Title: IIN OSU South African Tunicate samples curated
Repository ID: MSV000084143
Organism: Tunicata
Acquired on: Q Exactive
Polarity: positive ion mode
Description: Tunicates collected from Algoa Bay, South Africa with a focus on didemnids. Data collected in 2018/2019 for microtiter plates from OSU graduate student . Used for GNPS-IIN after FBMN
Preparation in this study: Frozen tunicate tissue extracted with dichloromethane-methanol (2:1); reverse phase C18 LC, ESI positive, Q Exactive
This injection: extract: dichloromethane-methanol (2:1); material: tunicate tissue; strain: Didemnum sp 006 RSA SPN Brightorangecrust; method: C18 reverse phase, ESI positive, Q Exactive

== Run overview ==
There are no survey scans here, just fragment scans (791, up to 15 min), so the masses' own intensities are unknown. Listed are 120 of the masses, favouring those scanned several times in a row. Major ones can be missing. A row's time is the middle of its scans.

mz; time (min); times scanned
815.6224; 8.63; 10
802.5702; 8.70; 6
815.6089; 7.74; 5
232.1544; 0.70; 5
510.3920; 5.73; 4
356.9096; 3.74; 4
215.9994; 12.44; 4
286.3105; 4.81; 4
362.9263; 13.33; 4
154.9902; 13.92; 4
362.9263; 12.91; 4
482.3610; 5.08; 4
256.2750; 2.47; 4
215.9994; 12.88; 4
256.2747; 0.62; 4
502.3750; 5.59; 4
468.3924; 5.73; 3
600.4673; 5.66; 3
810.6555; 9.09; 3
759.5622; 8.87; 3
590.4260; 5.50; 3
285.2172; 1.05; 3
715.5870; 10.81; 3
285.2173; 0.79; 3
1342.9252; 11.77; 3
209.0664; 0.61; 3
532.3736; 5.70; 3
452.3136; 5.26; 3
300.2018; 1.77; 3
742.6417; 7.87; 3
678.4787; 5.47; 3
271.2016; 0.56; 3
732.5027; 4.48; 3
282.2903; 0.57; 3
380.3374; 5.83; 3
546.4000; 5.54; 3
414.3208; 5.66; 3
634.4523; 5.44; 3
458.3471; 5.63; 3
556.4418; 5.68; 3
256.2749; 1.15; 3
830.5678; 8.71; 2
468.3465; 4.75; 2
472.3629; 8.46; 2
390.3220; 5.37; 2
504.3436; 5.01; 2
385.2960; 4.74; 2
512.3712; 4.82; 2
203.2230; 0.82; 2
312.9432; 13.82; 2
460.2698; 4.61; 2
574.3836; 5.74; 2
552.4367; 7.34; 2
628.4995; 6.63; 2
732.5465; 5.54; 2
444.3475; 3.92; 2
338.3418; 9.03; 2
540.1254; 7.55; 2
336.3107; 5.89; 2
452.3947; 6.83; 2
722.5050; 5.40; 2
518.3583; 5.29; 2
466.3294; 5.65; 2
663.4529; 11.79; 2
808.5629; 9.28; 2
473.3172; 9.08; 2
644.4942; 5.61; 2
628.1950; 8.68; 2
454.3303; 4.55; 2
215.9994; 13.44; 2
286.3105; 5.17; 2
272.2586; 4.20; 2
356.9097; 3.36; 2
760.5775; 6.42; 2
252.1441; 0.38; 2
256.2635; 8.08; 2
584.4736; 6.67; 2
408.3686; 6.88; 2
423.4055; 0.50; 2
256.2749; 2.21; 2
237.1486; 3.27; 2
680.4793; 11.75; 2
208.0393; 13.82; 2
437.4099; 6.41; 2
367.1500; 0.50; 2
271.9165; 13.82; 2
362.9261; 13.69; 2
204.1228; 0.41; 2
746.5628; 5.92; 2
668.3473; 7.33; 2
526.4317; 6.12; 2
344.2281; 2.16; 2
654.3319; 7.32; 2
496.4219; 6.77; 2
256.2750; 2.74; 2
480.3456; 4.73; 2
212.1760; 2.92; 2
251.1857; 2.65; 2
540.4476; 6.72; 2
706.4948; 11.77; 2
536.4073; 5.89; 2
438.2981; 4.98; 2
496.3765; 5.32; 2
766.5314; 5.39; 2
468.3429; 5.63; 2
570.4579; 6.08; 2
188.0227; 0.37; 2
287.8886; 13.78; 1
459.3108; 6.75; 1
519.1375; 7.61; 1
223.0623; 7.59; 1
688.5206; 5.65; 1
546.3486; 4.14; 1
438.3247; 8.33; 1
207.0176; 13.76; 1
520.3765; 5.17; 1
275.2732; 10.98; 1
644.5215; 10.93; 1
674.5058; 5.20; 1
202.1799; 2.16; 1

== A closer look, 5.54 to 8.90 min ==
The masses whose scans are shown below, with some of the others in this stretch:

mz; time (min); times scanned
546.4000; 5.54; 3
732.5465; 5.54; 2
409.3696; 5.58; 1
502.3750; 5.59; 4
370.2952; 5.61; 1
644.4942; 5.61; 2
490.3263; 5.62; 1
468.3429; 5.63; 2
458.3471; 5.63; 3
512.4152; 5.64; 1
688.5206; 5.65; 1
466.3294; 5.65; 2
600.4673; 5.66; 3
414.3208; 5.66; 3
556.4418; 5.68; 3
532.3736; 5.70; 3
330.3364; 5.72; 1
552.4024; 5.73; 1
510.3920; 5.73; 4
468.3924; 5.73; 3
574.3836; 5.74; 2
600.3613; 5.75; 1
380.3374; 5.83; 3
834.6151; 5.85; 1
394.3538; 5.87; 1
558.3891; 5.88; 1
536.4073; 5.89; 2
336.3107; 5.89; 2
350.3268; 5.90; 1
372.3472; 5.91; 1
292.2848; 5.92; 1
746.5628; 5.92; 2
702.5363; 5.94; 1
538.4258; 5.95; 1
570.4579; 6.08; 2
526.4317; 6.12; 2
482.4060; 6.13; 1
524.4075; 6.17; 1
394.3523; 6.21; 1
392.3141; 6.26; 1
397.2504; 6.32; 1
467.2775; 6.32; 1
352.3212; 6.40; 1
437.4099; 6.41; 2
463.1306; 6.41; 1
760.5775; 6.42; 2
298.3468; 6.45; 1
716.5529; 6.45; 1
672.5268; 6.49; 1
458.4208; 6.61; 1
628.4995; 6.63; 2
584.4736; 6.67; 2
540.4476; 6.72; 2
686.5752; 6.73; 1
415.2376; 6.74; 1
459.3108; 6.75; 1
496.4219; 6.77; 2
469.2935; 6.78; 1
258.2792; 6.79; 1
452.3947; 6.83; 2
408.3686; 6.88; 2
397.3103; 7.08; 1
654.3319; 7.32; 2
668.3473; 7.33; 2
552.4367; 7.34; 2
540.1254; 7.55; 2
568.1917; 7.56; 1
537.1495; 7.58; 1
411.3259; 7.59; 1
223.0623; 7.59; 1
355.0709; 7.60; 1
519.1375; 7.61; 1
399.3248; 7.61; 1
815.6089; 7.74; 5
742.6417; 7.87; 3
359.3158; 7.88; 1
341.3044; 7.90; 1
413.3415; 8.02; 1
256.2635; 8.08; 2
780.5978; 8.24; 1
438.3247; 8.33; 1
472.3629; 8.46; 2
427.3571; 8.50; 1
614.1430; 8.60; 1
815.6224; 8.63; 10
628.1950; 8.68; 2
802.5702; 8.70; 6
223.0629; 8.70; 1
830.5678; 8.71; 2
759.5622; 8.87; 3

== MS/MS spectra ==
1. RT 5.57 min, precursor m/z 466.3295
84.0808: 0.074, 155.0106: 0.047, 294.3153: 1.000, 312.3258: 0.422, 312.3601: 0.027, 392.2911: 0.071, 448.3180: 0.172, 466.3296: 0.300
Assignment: Likely formula C23H48NO6P ([M+H]+, ion C23H49NO6P+). Class: Glycerophospholipids.
Peaks: 466.3296: C23H49NO6P+ precursor; 448.3180: C23H47NO5P+ (H2O lost); 392.2911: C20H43NO4P+ (C3H6O2 lost); 312.3258: C20H42NO+; 294.3153: C20H40N+; 155.0106: C3H8O5P+; 84.0808: C5H10N+

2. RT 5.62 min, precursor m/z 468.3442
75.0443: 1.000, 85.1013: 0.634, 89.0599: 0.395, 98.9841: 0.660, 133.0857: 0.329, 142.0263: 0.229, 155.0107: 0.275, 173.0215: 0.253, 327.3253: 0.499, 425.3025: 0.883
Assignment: Tentatively the lipid LPE O-18:0 (C23H50NO6P, [M+H]+).
Peaks: 425.3025: C21H46O6P+ (C2H5N lost); 327.3253: C21H43O2+; 173.0215: C3H10O6P+; 155.0107: C3H8O5P+; 142.0263: C2H9NO4P+; 98.9841: H4O4P+; 85.1013: C6H13+; 75.0443: C3H7O2+

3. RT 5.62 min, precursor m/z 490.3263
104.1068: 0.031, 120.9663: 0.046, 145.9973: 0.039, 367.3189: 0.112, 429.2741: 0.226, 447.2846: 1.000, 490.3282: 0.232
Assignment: Appears at about the same time as scan 2, and the two masses fit one molecule, C23H50NO6P, as [M+H]+ there and [M+Na]+ here. Likely the lipid LPE O-18:0 (C23H50NO6P, [M+Na]+).
Peaks: 490.3282: C23H50NNaO6P+ precursor; 447.2846: C21H45NaO6P+ (C2H5N lost); 429.2741: C21H43NaO5P+ (C2H7NO lost); 367.3189: C21H44NaO3+

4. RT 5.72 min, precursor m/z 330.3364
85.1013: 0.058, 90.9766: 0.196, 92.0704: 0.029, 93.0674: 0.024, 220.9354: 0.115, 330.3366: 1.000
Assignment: Low-mass fragments fit 92.0704 C3H10NO2+, 85.1013 C6H13+.

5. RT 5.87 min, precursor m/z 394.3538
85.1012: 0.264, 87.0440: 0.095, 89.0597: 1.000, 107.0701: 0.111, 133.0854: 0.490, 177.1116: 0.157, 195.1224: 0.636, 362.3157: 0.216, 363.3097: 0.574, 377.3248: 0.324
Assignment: Likely formula C21H44O5 ([M+NH4]+, ion C21H48NO5+). Class: Organooxygen compounds.
Peaks: 377.3248: C21H45O5+ (NH3 lost); 363.3097: C20H43O5+ (CH5N lost); 195.1224: C8H19O5+; 107.0701: C4H11O3+; 87.0440: C4H7O2+; 85.1012: C6H13+
Candidates for C21H44O5 [M+NH4]+, with the chance of each: 2-[2-[2-(2-tridecoxyethoxy)ethoxy]ethoxy]ethanol, CCCCCCCCCCCCCOCCOCCOCCOCCO (0.13); 2-[2-[2-(2-tridecan-7-yloxyethoxy)ethoxy]ethoxy]ethanol, CCCCCCC(CCCCCC)OCCOCCOCCOCCO (0.06); CCCCCCCCCCCC(C)OCCOCCOCCOCCO (in silico) (0.04); other (0.77)

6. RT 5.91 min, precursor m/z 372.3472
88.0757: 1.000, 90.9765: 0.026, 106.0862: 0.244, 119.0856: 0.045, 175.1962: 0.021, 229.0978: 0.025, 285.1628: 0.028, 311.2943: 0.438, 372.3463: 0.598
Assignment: Likely formula C22H45NO3 ([M+H]+, ion C22H46NO3+).
Peaks: 372.3463: C22H46NO3+ precursor; 311.2943: C20H39O2+ (C2H7NO lost); 119.0856: C9H11+; 106.0862: C4H12NO2+; 88.0757: C4H10NO+
Candidates for C22H45NO3 [M+H]+, with the chance of each: N,N-bis(2-hydroxyethyl)octadecanamide, CCCCCCCCCCCCCCCCCC(=O)N(CCO)CCO (0.28); 2-(2-hydroxyethylamino)ethyl octadecanoate, CCCCCCCCCCCCCCCCCC(=O)OCCNCCO (0.24); other (0.48)

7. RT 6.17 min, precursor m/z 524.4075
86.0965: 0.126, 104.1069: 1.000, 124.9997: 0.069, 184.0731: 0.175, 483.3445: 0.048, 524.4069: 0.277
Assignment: Likely formula C27H58NO6P ([M+H]+, ion C27H59NO6P+). Class: Glycerophospholipids.
Peaks: 524.4069: C27H59NO6P+ precursor; 184.0731: C5H15NO4P+; 124.9997: C2H6O4P+; 104.1069: C5H14NO+; 86.0965: C5H12N+

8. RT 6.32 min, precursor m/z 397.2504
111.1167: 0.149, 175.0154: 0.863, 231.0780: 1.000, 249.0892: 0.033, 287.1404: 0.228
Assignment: Ranked ion formulas (unconfirmed): C22H38O4P+, score 0.51; C27H34NaO+, score 0.08. Top candidate: [M+H]+ of C22H37O4P. Assuming C22H38O4P+: fragments: 287.1404 C14H24O4P+, 231.0780 C10H16O4P+, 175.0154 C6H8O4P+, 111.1167 C8H15+.

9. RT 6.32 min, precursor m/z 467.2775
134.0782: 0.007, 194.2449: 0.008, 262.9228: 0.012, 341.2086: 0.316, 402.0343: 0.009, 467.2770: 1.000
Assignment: Ranked ion formulas (unconfirmed): C22H44O8P+, score 0.21.

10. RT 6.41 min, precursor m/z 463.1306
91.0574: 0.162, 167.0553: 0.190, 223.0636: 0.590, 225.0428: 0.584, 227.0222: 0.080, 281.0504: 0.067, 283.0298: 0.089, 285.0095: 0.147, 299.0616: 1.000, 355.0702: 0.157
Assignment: Likely siloxane background ion.

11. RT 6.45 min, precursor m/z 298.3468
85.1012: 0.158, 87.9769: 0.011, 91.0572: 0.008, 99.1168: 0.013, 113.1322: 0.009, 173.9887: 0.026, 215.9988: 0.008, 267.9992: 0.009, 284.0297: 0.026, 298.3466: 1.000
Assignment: The ion is C20H44N+. Class: Organonitrogen compounds.
Peaks: 298.3466: C20H44N+ precursor; 113.1322: C8H17+; 99.1168: C7H15+; 85.1012: C6H13+

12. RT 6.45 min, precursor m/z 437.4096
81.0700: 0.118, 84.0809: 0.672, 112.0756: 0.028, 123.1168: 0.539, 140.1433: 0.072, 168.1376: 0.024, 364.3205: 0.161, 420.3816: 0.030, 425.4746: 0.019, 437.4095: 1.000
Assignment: Likely formula C27H52N2O2 ([M+H]+, ion C27H53N2O2+).
Peaks: 437.4095: C27H53N2O2+ precursor; 420.3816: C27H50NO2+ (NH3 lost); 364.3205: C23H42NO2+ (C4H11N lost); 140.1433: C9H18N+; 123.1168: C9H15+; 112.0756: C6H10NO+; 84.0809: C5H10N+; 81.0700: C6H9+
Candidates for C27H52N2O2 [M+H]+, with the chance of each: CCCCCCCCCCCCCCCCC(=O)C(=O)NC1CC(C)(C)NC(C)(C)C1 (in silico) (0.13); CCCCCCC(O)CC=CCCCCCCCC(=O)NC1CC(C)(C)NC(C)(C)C1 (in silico) (0.07); other (0.80)

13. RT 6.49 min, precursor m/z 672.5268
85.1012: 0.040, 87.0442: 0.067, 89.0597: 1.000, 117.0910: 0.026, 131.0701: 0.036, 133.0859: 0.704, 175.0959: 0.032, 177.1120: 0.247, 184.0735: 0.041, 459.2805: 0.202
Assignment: Likely formula C34H70O11 ([M+NH4]+, ion C34H74NO11+). Class: Organooxygen compounds.
Peaks: 459.2805: C20H43O11+; 177.1120: C8H17O4+; 133.0859: C6H13O3+; 89.0597: C4H9O2+; 87.0442: C4H7O2+; 85.1012: C6H13+
Candidates for C34H70O11 [M+NH4]+, with the chance of each: CCCCCCCCCCCCCCOCCOCCOCCOCCOCCOCCOCCOCCOCCOCCO (0.28); CCCCCCCCCCCCC(C)OCCOCCOCCOCCOCCOCCOCCOCCOCCOCCO (in silico) (0.05); other (0.67)

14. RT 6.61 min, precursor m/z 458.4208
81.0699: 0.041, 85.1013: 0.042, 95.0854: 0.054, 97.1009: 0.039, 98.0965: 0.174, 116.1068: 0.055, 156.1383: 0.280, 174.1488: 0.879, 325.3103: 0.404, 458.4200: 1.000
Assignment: The ion is C27H56NO4+. Class: Fatty Acyls.
Peaks: 458.4200: C27H56NO4+ precursor; 325.3103: C21H41O2+; 174.1488: C9H20NO2+; 156.1383: C9H18NO+; 116.1068: C6H14NO+; 98.0965: C6H12N+; 97.1009: C7H13+; 95.0854: C7H11+; 85.1013: C6H13+; 81.0699: C6H9+

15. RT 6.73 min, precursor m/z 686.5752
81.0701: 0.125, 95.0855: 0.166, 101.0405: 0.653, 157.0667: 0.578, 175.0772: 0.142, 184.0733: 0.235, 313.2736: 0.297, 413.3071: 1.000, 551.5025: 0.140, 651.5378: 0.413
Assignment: diacylglycerol; DG 16:0_24:6; C43H72O5; [M+NH4]+.
Peaks: 651.5378: C43H71O4+ (H2O + NH3 lost); 551.5025: C35H67O4+; 413.3071: C27H41O3+; 313.2736: C19H37O3+; 95.0855: C7H11+; 81.0701: C6H9+

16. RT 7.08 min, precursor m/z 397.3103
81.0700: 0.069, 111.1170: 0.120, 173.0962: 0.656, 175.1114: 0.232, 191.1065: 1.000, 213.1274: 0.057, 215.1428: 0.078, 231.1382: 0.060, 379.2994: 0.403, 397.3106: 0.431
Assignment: The ion is C27H41O2+. Class: Steroids and steroid derivatives.
Peaks: 397.3106: C27H41O2+ precursor; 379.2994: C27H39O+ (H2O lost); 231.1382: C15H19O2+; 215.1428: C15H19O+; 213.1274: C15H17O+; 191.1065: C12H15O2+; 175.1114: C12H15O+; 173.0962: C12H13O+; 111.1170: C8H15+; 81.0700: C6H9+

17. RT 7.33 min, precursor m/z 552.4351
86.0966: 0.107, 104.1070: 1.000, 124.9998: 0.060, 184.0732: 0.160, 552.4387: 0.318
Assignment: Tentatively the lipid LPC O-21:0 (C29H62NO6P, [M+H]+).
Peaks: 552.4387: C29H63NO6P+ precursor; 184.0732: C5H15NO4P+; 124.9998: C2H6O4P+; 104.1070: C5H14NO+; 86.0966: C5H12N+

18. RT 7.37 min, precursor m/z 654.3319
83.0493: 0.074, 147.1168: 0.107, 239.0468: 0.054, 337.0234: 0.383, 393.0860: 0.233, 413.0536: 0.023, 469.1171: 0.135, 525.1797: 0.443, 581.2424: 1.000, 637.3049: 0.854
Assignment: Tentatively CC(C)(C)c1ccc(OP2(=O)OCC3(CO2)COP(=O)(Oc2ccc(C(C)(C)C)cc2C(C)(C)C)OC3)c(C(C)(C)C)c1 (C33H50O8P2, [M+NH4]+). Class: Organic phosphoric acids and derivatives.
Peaks: 637.3049: C33H51O8P2+ (NH3 lost); 581.2424: C29H43O8P2+ (C4H11N lost); 525.1797: C25H35O8P2+; 469.1171: C21H27O8P2+; 393.0860: C15H23O8P2+; 337.0234: C11H15O8P2+; 239.0468: C11H12O4P+; 147.1168: C11H15+; 83.0493: C5H7O+
Candidates for C33H50O8P2 [M+NH4]+, with the chance of each: CC(C)(C)c1ccc(OP2(=O)OCC3(CO2)COP(=O)(Oc2ccc(C(C)(C)C)cc2C(C)(C)C)OC3)c(C(C)(C)C)c1 (0.66); other (0.34)

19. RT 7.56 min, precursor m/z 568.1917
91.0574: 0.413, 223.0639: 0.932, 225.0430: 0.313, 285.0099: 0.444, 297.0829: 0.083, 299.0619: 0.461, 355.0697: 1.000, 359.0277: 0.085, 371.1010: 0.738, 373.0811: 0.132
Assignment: Likely siloxane background ion.

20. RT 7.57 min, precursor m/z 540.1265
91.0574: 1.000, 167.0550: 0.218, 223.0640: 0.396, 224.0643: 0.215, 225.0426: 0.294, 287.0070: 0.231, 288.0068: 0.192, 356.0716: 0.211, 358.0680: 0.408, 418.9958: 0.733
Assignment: Likely siloxane background ion. This scan alone may not settle the call.

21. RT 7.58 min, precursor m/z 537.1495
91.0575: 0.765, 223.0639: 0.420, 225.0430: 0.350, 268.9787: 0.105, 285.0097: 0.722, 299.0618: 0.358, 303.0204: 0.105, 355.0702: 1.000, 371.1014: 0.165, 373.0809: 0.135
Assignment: Likely siloxane background ion.

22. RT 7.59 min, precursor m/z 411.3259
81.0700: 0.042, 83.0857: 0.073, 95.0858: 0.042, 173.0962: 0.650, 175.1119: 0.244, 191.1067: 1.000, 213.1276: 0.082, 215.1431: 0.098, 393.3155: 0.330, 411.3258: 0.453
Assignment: The ion is C28H43O2+. Class: Steroids and steroid derivatives.
Peaks: 411.3258: C28H43O2+ precursor; 393.3155: C28H41O+ (H2O lost); 215.1431: C15H19O+; 213.1276: C15H17O+; 191.1067: C12H15O2+; 175.1119: C12H15O+; 173.0962: C12H13O+; 95.0858: C7H11+; 83.0857: C6H11+; 81.0700: C6H9+

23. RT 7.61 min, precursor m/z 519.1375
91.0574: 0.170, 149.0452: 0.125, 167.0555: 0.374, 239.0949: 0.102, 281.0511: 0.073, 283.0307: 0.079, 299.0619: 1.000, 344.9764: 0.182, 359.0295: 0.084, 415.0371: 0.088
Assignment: Likely siloxane background ion.

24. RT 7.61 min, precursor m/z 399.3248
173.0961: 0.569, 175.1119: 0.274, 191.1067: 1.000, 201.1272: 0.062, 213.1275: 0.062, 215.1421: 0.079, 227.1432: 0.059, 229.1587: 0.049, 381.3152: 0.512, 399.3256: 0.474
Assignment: Likely formula C27H42O2 ([M+H]+, ion C27H43O2+). Class: Steroids and steroid derivatives.
Peaks: 399.3256: C27H43O2+ precursor; 381.3152: C27H41O+ (H2O lost); 229.1587: C16H21O+; 227.1432: C16H19O+; 215.1421: C15H19O+; 213.1275: C15H17O+; 201.1272: C14H17O+; 191.1067: C12H15O2+; 175.1119: C12H15O+; 173.0961: C12H13O+
Candidates for C27H42O2 [M+H]+, with the chance of each: CC(C)CCCC(C)C1CCC2C3=C(CCC21C)C1(C)CCC(O)CC1=CC3=O (0.44); CC1=C(C=CC2=CCCC3(C)C2CCC3C(C)CCCC(C)C)CC(O)CC1=O (0.06); other (0.50)

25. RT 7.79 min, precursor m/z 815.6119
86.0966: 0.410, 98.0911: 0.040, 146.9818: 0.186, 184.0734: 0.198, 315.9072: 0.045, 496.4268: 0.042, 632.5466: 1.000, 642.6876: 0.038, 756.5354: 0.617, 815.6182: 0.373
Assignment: Precursor loses C3H9N to 756.5354. Low-mass fragments fit 86.0966 C5H12N+.

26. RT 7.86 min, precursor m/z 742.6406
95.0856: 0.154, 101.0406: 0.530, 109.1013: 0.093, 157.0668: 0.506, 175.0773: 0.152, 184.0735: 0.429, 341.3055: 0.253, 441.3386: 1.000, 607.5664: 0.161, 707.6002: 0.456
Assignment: Low-mass fragments fit 109.1013 C8H13+, 95.0856 C7H11+.

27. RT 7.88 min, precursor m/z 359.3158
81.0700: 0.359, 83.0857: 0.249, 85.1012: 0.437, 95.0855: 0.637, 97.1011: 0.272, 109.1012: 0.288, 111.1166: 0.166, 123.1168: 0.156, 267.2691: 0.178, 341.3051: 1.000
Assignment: Level 3: C21H42O4 | [M+H]+ | MG 18:0 or isomer. Class: monoacylglycerol.
Peaks: 341.3051: C21H41O3+ (H2O lost); 267.2691: C18H35O+ (C3H8O3 lost); 123.1168: C9H15+; 111.1166: C8H15+; 109.1012: C8H13+; 97.1011: C7H13+; 95.0855: C7H11+; 85.1012: C6H13+; 83.0857: C6H11+; 81.0700: C6H9+

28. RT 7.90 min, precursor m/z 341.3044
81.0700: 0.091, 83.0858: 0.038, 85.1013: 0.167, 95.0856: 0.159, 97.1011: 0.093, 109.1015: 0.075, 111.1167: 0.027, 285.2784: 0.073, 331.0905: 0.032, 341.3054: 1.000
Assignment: Comes out with scan 27, and together they fit one molecule, C21H42O4, as [M+H]+ there and [M+H-H2O]+ here. The ion is then C21H41O3+.
Peaks: 341.3054: C21H41O3+ precursor; 285.2784: C18H37O2+ (C3H4O lost); 111.1167: C8H15+; 109.1015: C8H13+; 97.1011: C7H13+; 95.0856: C7H11+; 85.1013: C6H13+; 83.0858: C6H11+; 81.0700: C6H9+

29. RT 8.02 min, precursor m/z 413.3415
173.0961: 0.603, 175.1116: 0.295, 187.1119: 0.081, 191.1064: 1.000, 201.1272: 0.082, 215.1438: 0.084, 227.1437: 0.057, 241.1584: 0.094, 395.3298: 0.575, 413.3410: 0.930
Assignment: Likely formula C28H44O2 ([M+H]+, ion C28H45O2+). Class: Steroids and steroid derivatives.
Peaks: 413.3410: C28H45O2+ precursor; 395.3298: C28H43O+ (H2O lost); 241.1584: C17H21O+; 227.1437: C16H19O+; 215.1438: C15H19O+; 201.1272: C14H17O+; 191.1064: C12H15O2+; 187.1119: C13H15O+; 175.1116: C12H15O+; 173.0961: C12H13O+
Candidates for C28H44O2 [M+H]+, with the chance of each: CC(C)C(C)CCC(C)C1CCC2C3=C(CCC21C)C1(C)CCC(O)CC1=CC3=O (in silico) (0.20); other (0.80)

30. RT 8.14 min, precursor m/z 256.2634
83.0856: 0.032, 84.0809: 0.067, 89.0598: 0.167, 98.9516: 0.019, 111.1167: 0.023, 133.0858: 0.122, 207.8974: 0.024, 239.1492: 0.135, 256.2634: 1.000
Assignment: Best ion formula, uncertain: C16H34NO+.

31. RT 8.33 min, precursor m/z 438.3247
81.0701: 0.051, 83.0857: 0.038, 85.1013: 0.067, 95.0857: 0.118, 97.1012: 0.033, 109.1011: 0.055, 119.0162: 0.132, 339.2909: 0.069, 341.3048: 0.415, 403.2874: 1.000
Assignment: Precursor loses H2O + NH3 to 403.2874. Low-mass fragments fit 109.1011 C8H13+, 95.0857 C7H11+, 85.1013 C6H13+, 81.0701 C6H9+. Ranked ion formulas (unconfirmed): C22H48NO5S+, score 0.30.

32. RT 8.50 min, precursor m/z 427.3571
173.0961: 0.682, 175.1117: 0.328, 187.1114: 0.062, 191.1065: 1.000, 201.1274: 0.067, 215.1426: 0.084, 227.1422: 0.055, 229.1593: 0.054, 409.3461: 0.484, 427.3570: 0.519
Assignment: Likely formula C29H46O2 ([M+H]+, ion C29H47O2+). Class: Steroids and steroid derivatives.
Peaks: 427.3570: C29H47O2+ precursor; 409.3461: C29H45O+ (H2O lost); 229.1593: C16H21O+; 227.1422: C16H19O+; 215.1426: C15H19O+; 201.1274: C14H17O+; 191.1065: C12H15O2+; 187.1114: C13H15O+; 175.1117: C12H15O+; 173.0961: C12H13O+
Candidates for C29H46O2 [M+H]+, with the chance of each: CCC(CCC(C)C1CCC2C3=C(CCC21C)C1(C)CCC(O)CC1=CC3=O)C(C)C (0.31); other (0.69)

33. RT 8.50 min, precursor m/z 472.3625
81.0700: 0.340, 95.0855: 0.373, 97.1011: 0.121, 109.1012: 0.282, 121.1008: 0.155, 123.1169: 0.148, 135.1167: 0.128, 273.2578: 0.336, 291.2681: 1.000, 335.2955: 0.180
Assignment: Likely formula C26H46O6 ([M+NH4]+, ion C26H50NO6+).
Peaks: 335.2955: C22H39O2+; 291.2681: C20H35O+; 135.1167: C10H15+; 123.1169: C9H15+; 121.1008: C9H13+; 109.1012: C8H13+; 97.1011: C7H13+; 95.0855: C7H11+; 81.0700: C6H9+

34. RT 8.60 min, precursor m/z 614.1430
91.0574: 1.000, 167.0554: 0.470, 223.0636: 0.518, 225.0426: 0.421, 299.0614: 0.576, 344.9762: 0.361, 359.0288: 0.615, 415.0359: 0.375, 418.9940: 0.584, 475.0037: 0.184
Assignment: Likely siloxane background ion.

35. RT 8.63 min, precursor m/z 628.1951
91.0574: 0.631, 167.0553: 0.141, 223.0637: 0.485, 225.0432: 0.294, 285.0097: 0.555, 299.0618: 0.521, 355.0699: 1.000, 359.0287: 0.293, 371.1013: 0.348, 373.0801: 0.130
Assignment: Likely siloxane background ion.

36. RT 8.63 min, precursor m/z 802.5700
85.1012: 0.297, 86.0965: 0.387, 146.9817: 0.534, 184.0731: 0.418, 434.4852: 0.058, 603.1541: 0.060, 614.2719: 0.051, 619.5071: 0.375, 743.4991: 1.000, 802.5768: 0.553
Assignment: Best ion formula, uncertain: C45H82NNaO7P+.
Peaks: 802.5768: C45H82NNaO7P+ precursor; 743.4991: C42H73NaO7P+ (C3H9N lost); 146.9817: C2H5NaO4P+; 86.0965: C5H12N+; 85.1012: C6H13+

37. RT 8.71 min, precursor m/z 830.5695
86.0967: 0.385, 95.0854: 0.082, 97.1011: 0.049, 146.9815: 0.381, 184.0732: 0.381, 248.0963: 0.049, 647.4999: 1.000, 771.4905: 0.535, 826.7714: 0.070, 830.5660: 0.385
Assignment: Likely formula C46H82NO8P ([M+Na]+, ion C46H82NNaO8P+). Class: Glycerophospholipids.
Peaks: 830.5660: C46H82NNaO8P+ precursor; 771.4905: C43H73NaO8P+ (C3H9N lost); 146.9815: C2H5NaO4P+; 97.1011: C7H13+; 95.0854: C7H11+; 86.0967: C5H12N+

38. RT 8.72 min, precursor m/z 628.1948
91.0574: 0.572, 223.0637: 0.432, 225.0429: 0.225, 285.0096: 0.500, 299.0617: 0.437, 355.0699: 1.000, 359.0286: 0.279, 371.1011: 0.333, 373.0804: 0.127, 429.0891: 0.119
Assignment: Likely siloxane background ion.

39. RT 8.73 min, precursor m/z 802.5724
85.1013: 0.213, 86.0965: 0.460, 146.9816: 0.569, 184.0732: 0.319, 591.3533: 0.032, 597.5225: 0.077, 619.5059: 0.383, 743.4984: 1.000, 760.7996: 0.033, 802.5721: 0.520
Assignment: Best ion formula, uncertain: C45H82NNaO7P+.
Peaks: 802.5721: C45H82NNaO7P+ precursor; 743.4984: C42H73NaO7P+ (C3H9N lost); 146.9816: C2H5NaO4P+; 86.0965: C5H12N+; 85.1013: C6H13+

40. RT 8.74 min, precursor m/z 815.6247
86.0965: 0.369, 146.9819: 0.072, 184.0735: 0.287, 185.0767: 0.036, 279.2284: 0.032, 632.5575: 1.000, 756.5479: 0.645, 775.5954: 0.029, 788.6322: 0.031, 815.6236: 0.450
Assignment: Likely formula C43H89N2O8P ([M+Na]+, ion C43H89N2NaO8P+). Class: Sphingolipids. This scan alone may not settle the call.
Peaks: 815.6236: C43H89N2NaO8P+ precursor; 756.5479: C40H80NNaO8P+ (C3H9N lost); 632.5575: C38H75NNaO4+; 146.9819: C2H5NaO4P+; 86.0965: C5H12N+

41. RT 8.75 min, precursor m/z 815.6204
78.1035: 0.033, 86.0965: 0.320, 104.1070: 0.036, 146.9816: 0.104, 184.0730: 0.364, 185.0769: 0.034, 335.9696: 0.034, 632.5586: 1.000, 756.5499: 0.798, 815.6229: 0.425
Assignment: Likely formula C43H89N2O8P ([M+Na]+, ion C43H89N2NaO8P+). Class: Sphingolipids.
Peaks: 815.6229: C43H89N2NaO8P+ precursor; 756.5499: C40H80NNaO8P+ (C3H9N lost); 146.9816: C2H5NaO4P+; 86.0965: C5H12N+

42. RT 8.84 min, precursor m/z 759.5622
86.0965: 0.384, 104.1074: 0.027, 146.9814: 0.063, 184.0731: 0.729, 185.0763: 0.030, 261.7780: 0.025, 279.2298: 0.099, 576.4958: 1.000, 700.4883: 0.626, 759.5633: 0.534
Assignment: Tentatively the lipid SM 34:0;O4 (C39H81N2O8P, [M+Na]+).
Peaks: 759.5633: C39H81N2NaO8P+ precursor; 700.4883: C36H72NNaO8P+ (C3H9N lost); 279.2298: C16H32NaO2+; 146.9814: C2H5NaO4P+; 86.0965: C5H12N+

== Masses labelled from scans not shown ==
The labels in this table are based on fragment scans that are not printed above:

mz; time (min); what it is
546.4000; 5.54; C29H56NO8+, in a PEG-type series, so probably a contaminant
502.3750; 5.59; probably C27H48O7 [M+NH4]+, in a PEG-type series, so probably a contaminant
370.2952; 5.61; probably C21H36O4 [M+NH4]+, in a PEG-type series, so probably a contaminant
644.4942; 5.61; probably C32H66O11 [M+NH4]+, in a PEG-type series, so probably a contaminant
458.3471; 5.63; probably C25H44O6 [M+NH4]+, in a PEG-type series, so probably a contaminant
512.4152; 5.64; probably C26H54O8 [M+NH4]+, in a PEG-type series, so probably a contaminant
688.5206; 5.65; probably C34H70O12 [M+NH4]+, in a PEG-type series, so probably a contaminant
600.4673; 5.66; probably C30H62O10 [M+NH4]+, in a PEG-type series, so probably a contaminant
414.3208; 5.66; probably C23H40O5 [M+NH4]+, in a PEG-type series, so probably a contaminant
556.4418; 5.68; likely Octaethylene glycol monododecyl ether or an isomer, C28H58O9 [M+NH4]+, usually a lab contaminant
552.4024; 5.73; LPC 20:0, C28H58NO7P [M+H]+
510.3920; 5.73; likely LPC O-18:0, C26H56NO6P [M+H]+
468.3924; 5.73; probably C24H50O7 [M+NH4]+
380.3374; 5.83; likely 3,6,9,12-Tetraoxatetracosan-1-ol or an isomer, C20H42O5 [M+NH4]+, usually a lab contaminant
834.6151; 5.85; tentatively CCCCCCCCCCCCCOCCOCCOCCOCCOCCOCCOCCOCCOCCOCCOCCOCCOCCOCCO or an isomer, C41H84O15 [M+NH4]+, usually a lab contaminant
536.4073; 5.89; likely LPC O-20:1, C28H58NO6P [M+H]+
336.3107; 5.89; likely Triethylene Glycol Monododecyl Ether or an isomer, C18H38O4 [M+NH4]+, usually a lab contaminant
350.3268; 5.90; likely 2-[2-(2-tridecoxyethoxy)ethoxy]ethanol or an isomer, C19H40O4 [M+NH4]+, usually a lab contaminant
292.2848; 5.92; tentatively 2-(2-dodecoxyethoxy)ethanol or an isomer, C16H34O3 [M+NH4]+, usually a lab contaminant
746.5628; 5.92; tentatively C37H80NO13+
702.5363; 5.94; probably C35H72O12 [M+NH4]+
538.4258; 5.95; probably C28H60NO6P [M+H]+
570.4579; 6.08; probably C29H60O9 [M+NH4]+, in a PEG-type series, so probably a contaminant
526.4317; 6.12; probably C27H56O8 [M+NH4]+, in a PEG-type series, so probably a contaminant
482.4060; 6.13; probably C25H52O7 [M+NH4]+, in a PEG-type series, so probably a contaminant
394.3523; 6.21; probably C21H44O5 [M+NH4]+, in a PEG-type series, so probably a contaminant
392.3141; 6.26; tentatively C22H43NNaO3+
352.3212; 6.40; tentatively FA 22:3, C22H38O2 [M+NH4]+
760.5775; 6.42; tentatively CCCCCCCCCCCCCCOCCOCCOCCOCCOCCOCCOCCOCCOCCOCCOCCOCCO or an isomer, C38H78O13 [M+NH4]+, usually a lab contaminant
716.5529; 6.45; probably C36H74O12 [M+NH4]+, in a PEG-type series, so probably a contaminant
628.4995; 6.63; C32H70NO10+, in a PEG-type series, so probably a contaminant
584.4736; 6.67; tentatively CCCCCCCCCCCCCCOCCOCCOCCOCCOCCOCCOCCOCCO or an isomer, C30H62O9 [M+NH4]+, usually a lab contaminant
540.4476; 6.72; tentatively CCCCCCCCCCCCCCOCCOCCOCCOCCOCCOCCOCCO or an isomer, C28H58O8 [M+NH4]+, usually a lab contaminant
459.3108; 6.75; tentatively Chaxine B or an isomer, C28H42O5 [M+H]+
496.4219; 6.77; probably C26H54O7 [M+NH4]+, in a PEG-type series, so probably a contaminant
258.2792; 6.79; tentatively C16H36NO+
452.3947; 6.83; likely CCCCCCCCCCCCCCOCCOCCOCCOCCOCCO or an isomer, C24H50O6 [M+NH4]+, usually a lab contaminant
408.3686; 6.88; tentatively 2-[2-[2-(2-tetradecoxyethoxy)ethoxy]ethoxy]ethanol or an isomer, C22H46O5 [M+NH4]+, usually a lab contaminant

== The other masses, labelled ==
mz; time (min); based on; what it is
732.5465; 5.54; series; probably a PEG-type polymer or detergent, in a series with steps of C2H4O
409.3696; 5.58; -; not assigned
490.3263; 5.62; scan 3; likely LPE O-18:0, C23H50NO6P [M+Na]+
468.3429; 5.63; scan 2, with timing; probably [M+H]+ of the molecule that gives 490.3263 (likely LPE O-18:0)
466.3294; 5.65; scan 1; probably C23H48NO6P [M+H]+
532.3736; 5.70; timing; probably [M+Na]+ of the molecule that gives 510.3920 (likely LPC O-18:0)
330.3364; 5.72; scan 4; not assigned
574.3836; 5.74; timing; probably [M+Na]+ of the molecule that gives 552.4024 (LPC 20:0)
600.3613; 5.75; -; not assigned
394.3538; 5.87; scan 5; probably C21H44O5 [M+NH4]+, in a PEG-type series, so probably a contaminant
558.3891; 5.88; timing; probably [M+Na]+ of the molecule that gives 536.4073 (likely LPC O-20:1)
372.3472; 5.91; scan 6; probably C22H45NO3 [M+H]+
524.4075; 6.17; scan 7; probably C27H58NO6P [M+H]+
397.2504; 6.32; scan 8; not assigned
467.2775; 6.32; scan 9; not assigned
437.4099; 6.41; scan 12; probably C27H52N2O2 [M+H]+
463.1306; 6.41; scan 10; probably a siloxane background ion
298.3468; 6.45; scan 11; C20H44N+
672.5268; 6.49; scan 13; probably C34H70O11 [M+NH4]+, in a PEG-type series, so probably a contaminant
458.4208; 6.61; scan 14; C27H56NO4+
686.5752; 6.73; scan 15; DG 16:0_24:6, C43H72O5 [M+NH4]+
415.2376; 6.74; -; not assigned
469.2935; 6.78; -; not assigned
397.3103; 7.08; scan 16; C27H41O2+
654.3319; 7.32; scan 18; tentatively CC(C)(C)c1ccc(OP2(=O)OCC3(CO2)COP(=O)(Oc2ccc(C(C)(C)C)cc2C(C)(C)C)OC3)c(C(C)(C)C)c1, C33H50O8P2 [M+NH4]+, usually a lab contaminant
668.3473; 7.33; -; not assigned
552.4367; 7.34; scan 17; tentatively LPC O-21:0, C29H62NO6P [M+H]+
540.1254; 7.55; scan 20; probably a siloxane background ion
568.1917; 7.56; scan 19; probably a siloxane background ion
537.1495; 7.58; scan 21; probably a siloxane background ion
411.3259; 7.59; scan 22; C28H43O2+
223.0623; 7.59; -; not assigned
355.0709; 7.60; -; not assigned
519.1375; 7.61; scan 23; probably a siloxane background ion
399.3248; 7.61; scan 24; probably C27H42O2 [M+H]+
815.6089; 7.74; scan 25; not assigned
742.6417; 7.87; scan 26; not assigned
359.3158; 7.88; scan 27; tentatively MG 18:0 or an isomer, C21H42O4 [M+H]+
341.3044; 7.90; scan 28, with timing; probably [M+H-H2O]+ of the molecule that gives 359.3158 (tentatively MG 18:0 or an isomer)
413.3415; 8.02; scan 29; probably C28H44O2 [M+H]+
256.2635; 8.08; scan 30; tentatively C16H34NO+
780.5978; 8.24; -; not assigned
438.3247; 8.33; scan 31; not assigned
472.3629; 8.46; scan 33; probably C26H46O6 [M+NH4]+
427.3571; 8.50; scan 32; probably C29H46O2 [M+H]+
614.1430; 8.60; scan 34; probably a siloxane background ion
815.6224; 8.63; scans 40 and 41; probably C43H89N2O8P [M+Na]+
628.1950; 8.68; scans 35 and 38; probably a siloxane background ion
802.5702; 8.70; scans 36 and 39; tentatively C45H82NNaO7P+
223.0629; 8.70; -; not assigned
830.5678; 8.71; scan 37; probably C46H82NO8P [M+Na]+
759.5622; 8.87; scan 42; tentatively SM 34:0;O4, C39H81N2O8P [M+Na]+

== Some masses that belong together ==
- At 5.62 min, 2 masses probably come from one molecule, likely LPE O-18:0 (C23H50NO6P): 490.3263 [M+Na]+ and 468.3429 [M+H]+.
- At 5.73 min, 2 masses probably come from one molecule, LPC 20:0 (C28H58NO7P): 552.4024 [M+H]+ and 574.3836 [M+Na]+.
- At 5.73 min, 2 masses probably come from one molecule, likely LPC O-18:0 (C26H56NO6P): 510.3920 [M+H]+ and 532.3736 [M+Na]+.
- At 5.89 min, 2 masses probably come from one molecule, likely LPC O-20:1 (C28H58NO6P): 536.4073 [M+H]+ and 558.3891 [M+Na]+.
- At 7.88 min, 2 masses probably come from one molecule, tentatively MG 18:0 or an isomer (C21H42O4): 359.3158 [M+H]+ and 341.3044 [M+H-H2O]+.